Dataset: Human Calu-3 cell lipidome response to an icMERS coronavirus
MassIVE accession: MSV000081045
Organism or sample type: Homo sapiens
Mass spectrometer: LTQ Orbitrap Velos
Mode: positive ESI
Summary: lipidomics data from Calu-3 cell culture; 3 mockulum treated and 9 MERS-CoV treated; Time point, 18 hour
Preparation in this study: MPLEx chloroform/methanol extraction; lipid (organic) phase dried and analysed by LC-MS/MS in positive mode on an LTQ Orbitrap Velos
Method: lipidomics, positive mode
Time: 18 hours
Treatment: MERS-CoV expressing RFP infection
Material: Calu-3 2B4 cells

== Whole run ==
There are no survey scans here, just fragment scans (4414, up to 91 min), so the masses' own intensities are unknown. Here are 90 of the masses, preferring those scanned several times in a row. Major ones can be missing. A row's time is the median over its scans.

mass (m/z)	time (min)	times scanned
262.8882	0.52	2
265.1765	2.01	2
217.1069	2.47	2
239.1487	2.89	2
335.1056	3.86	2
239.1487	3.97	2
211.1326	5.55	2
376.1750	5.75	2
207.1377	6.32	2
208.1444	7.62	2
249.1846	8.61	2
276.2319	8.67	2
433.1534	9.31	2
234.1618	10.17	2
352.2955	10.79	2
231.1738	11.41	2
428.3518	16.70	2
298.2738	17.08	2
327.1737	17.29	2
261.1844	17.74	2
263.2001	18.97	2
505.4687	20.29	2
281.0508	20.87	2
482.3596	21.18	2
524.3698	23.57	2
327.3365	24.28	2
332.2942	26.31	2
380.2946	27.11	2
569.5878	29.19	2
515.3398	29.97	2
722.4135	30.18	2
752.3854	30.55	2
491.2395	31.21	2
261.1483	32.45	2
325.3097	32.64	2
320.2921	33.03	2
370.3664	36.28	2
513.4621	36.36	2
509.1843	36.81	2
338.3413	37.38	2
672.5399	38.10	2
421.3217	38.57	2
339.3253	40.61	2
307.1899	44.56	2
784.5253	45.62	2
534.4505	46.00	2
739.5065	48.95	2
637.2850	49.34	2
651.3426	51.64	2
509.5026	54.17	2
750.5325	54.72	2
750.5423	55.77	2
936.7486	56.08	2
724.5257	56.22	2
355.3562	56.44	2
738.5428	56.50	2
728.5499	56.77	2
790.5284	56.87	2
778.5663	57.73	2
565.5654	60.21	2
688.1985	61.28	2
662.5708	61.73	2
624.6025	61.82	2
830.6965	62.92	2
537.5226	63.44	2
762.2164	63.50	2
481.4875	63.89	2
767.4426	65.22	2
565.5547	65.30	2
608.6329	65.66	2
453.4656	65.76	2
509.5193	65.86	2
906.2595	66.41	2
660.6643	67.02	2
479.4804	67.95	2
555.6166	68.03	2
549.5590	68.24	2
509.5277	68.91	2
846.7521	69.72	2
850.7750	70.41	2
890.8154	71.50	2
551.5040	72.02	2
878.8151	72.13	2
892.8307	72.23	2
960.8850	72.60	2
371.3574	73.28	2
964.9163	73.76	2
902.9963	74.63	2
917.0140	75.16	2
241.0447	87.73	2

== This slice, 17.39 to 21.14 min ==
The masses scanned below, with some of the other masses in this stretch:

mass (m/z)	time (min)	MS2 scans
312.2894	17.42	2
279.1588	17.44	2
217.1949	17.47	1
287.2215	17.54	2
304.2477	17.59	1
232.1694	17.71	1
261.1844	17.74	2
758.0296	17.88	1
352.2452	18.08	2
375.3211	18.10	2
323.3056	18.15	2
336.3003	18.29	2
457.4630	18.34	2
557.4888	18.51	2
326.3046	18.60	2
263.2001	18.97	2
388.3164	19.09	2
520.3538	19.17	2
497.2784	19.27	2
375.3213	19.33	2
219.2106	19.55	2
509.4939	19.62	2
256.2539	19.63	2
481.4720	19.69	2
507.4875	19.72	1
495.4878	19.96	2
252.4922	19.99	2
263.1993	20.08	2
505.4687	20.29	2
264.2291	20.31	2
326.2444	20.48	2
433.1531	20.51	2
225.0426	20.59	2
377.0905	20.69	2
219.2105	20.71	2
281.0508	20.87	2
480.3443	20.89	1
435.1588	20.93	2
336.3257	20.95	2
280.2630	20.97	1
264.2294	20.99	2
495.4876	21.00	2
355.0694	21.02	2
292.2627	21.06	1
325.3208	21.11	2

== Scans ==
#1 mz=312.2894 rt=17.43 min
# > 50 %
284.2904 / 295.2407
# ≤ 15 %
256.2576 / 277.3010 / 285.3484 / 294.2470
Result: Best ion formula, uncertain: C19H38NO2+.

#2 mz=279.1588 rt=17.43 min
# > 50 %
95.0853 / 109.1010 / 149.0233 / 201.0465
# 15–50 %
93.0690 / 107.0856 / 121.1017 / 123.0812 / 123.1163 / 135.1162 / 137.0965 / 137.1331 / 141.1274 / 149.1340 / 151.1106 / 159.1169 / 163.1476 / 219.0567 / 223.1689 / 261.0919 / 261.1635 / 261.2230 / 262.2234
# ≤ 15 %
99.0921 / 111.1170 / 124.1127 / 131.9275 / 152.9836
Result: Composition C16H23O4+; not identified further. Estimated probability 1.00.
Assigned peaks:
  223.1689 C14H23O2+ loss of C2O2
  163.1476 C12H19+
  159.1169 C12H15+
  149.0233 C8H5O3+
  141.1274 C9H17O+
  137.1331 C10H17+
  137.0965 C9H13O+
  135.1162 C10H15+
  123.1163 C9H15+
  123.0812 C8H11O+
  121.1017 C9H13+
  111.1170 C8H15+
  109.1010 C8H13+
  107.0856 C8H11+
  95.0853 C7H11+
  93.0690 C7H9+

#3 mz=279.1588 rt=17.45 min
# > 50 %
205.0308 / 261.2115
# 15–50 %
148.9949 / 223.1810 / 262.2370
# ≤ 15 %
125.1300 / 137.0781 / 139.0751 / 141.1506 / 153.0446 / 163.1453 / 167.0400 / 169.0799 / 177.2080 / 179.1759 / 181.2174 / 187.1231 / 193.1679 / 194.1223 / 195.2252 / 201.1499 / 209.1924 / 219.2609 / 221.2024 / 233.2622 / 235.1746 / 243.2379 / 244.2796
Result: Composition C16H23O4+; not identified further. This scan alone may not settle the call. Some main peaks are unassigned, so the spectrum may be mixed.

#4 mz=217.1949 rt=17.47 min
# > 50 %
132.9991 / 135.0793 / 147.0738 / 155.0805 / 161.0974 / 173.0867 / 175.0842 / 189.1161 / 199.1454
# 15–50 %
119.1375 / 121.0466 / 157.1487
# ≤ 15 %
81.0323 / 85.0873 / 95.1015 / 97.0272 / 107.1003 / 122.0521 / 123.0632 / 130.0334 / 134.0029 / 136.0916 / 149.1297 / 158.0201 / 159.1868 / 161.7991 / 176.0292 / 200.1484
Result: Composition C16H25+; not identified further. This scan alone may not settle the call. Some main peaks are unassigned, so the spectrum may be mixed.

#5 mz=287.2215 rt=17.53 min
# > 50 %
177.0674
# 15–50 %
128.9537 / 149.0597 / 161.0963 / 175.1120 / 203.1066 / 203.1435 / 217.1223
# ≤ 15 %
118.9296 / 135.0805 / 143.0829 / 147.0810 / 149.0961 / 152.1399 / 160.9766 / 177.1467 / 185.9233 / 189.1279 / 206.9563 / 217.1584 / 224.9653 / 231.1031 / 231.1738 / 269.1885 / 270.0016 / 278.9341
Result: Best ion formula, uncertain: C16H31O4+. This scan alone may not settle the call.

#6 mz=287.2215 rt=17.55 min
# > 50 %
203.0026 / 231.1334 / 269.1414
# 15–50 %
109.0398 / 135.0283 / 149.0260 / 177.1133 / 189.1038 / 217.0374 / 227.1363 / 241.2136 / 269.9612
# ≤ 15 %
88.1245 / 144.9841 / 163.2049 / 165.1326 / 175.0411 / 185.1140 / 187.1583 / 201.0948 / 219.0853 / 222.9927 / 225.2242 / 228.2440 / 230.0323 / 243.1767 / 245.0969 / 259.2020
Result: Best ion formula, uncertain: C16H31O4+. This scan alone may not settle the call. Some main peaks are unassigned, so the spectrum may be mixed.

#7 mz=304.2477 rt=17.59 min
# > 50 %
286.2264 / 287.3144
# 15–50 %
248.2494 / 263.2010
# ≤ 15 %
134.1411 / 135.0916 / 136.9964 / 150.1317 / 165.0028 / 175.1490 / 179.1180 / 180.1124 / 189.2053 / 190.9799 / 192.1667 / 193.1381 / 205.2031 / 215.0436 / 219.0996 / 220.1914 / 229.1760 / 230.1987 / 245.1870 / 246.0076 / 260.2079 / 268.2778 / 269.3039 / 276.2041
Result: Best ion formula, uncertain: C16H34NO4+. This scan alone may not settle the call. Some main peaks are unassigned, so the spectrum may be mixed.

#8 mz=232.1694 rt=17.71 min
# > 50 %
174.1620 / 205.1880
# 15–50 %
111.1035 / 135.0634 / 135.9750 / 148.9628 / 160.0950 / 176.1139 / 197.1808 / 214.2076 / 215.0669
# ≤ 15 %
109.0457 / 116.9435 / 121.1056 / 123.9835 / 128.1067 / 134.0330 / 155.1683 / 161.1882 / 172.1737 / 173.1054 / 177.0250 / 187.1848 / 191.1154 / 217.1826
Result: Best ion formula, uncertain: C15H22NO+. Some main peaks are unassigned, so the spectrum may be mixed.

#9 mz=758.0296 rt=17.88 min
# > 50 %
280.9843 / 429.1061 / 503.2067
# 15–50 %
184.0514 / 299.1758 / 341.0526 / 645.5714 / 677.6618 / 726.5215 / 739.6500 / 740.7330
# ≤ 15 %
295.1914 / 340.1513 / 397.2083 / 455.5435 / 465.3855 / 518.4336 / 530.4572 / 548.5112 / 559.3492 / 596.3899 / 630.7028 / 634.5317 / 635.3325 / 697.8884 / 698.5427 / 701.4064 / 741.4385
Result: Likely siloxane background ion. This scan alone may not settle the call. Estimated probability 0.93.

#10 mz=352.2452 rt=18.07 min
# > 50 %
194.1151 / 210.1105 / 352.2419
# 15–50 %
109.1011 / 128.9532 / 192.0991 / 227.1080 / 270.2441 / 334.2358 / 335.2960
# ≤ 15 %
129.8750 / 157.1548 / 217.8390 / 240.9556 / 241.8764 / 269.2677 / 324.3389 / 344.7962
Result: Precursor loses H2O to 334.2358. Small ions: 109.1011 C8H13+. Candidate ion formulas, none certain: C18H35NNaO4+ 0.16.

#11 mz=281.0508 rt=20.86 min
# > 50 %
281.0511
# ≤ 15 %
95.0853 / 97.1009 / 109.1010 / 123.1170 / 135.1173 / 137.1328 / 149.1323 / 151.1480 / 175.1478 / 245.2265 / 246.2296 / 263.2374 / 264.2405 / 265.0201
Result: Unassigned.

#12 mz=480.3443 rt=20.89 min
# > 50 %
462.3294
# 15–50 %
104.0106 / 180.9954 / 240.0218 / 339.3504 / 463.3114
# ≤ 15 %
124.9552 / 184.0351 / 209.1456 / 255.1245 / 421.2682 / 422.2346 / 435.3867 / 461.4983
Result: Best ion formula, uncertain: C24H51NO6P+. This scan alone may not settle the call.

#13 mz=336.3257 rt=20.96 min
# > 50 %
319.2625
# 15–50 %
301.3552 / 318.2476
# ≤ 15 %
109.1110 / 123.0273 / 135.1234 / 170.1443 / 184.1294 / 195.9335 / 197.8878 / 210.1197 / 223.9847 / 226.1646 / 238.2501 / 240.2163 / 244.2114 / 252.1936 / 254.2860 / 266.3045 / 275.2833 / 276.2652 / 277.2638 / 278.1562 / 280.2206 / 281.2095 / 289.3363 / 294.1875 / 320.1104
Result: Composition C22H42NO+; not identified further. This scan alone may not settle the call. Some main peaks are unassigned, so the spectrum may be mixed.

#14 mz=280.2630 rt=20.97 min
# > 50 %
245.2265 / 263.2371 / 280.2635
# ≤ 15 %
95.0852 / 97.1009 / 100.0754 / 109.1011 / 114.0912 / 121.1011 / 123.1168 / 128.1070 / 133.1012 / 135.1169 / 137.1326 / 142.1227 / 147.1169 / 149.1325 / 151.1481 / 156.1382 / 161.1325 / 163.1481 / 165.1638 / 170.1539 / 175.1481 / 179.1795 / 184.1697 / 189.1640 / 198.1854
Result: Likely the lipid FA 18:2 amide (C18H33NO, [M+H]+). Estimated probability 0.76.
Assigned peaks:
  280.2635 precursor
  263.2371 C18H31O+ loss of NH3
  245.2265 C18H29+ loss of H2O + NH3
  198.1854 C12H24NO+ loss of C6H10
  184.1697 C11H22NO+ loss of C7H12
  179.1795 C13H23+
  170.1539 C10H20NO+
  165.1638 C12H21+
  163.1481 C12H19+
  156.1382 C9H18NO+
  151.1481 C11H19+
  149.1325 C11H17+
  147.1169 C11H15+
  142.1227 C8H16NO+
  137.1326 C10H17+
  135.1169 C10H15+
  133.1012 C10H13+
  128.1070 C7H14NO+
  123.1168 C9H15+
  121.1011 C9H13+
  114.0912 C6H12NO+
  109.1011 C8H13+
  100.0754 C5H10NO+
  97.1009 C7H13+
  95.0852 C7H11+

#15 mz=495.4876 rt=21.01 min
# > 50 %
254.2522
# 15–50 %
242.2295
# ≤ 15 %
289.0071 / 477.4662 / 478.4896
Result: Best ion formula, uncertain: C31H63N2O2+. This scan alone may not settle the call. Some main peaks are unassigned, so the spectrum may be mixed.

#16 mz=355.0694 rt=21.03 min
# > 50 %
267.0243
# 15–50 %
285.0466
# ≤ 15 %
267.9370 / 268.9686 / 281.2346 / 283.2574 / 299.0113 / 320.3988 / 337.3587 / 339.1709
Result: Likely siloxane background ion. This scan alone may not settle the call. Estimated probability 0.93.

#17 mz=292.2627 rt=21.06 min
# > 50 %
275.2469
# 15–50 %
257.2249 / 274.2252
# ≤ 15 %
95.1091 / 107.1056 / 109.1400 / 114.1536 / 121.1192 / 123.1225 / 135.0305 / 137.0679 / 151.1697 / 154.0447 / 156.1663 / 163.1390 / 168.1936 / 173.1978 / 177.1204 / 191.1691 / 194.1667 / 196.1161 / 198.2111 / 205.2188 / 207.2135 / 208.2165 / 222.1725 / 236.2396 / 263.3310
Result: Best ion formula, uncertain: C19H34NO+. Some main peaks are unassigned, so the spectrum may be mixed.

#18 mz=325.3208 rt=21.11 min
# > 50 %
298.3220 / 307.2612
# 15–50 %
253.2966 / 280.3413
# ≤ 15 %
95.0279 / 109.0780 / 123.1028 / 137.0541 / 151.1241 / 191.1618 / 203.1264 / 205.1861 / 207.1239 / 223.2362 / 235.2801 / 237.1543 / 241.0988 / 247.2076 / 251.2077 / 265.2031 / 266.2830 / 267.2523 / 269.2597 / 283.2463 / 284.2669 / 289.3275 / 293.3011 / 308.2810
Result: Best ion formula, uncertain: C20H41N2O+. This scan alone may not settle the call. Some main peaks are unassigned, so the spectrum may be mixed.

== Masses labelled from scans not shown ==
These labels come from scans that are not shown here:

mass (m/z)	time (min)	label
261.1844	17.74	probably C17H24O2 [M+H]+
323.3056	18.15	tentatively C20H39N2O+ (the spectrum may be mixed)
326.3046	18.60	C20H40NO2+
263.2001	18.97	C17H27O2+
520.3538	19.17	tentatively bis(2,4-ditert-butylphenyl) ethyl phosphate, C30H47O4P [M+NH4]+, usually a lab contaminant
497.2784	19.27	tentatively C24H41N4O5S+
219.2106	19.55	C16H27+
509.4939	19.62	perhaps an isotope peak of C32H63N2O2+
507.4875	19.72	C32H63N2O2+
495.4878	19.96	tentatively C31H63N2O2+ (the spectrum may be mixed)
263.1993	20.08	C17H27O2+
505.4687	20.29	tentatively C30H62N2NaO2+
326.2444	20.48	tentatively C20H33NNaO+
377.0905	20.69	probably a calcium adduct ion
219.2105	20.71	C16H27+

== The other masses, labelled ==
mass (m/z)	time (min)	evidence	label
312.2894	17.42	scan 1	tentatively C19H38NO2+
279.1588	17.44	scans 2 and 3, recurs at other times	C16H23O4+ (perhaps background, or a peak's tail)
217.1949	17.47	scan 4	probably C16H25+ (the spectrum may be mixed)
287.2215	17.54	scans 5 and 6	tentatively C16H31O4+
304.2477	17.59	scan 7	tentatively C16H34NO4+ (the spectrum may be mixed)
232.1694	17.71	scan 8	tentatively C15H22NO+ (the spectrum may be mixed)
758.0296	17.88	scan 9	probably a siloxane background ion
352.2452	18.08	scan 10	no label
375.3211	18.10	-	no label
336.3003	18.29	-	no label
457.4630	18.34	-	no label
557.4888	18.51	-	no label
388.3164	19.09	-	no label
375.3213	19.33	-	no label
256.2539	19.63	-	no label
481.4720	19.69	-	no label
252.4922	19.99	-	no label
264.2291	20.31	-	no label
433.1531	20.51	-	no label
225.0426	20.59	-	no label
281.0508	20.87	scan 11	no label
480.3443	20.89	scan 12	tentatively C24H51NO6P+
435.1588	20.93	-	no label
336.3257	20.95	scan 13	probably C22H42NO+ (the spectrum may be mixed)
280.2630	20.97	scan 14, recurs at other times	likely FA 18:2 amide, C18H33NO [M+H]+ (perhaps background, or a peak's tail)
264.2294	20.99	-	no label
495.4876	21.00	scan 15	tentatively C31H63N2O2+ (the spectrum may be mixed)
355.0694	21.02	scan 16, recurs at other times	probably a siloxane background ion (perhaps background, or a peak's tail)
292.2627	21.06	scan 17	tentatively C19H34NO+ (the spectrum may be mixed)
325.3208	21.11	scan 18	tentatively C20H41N2O+ (the spectrum may be mixed)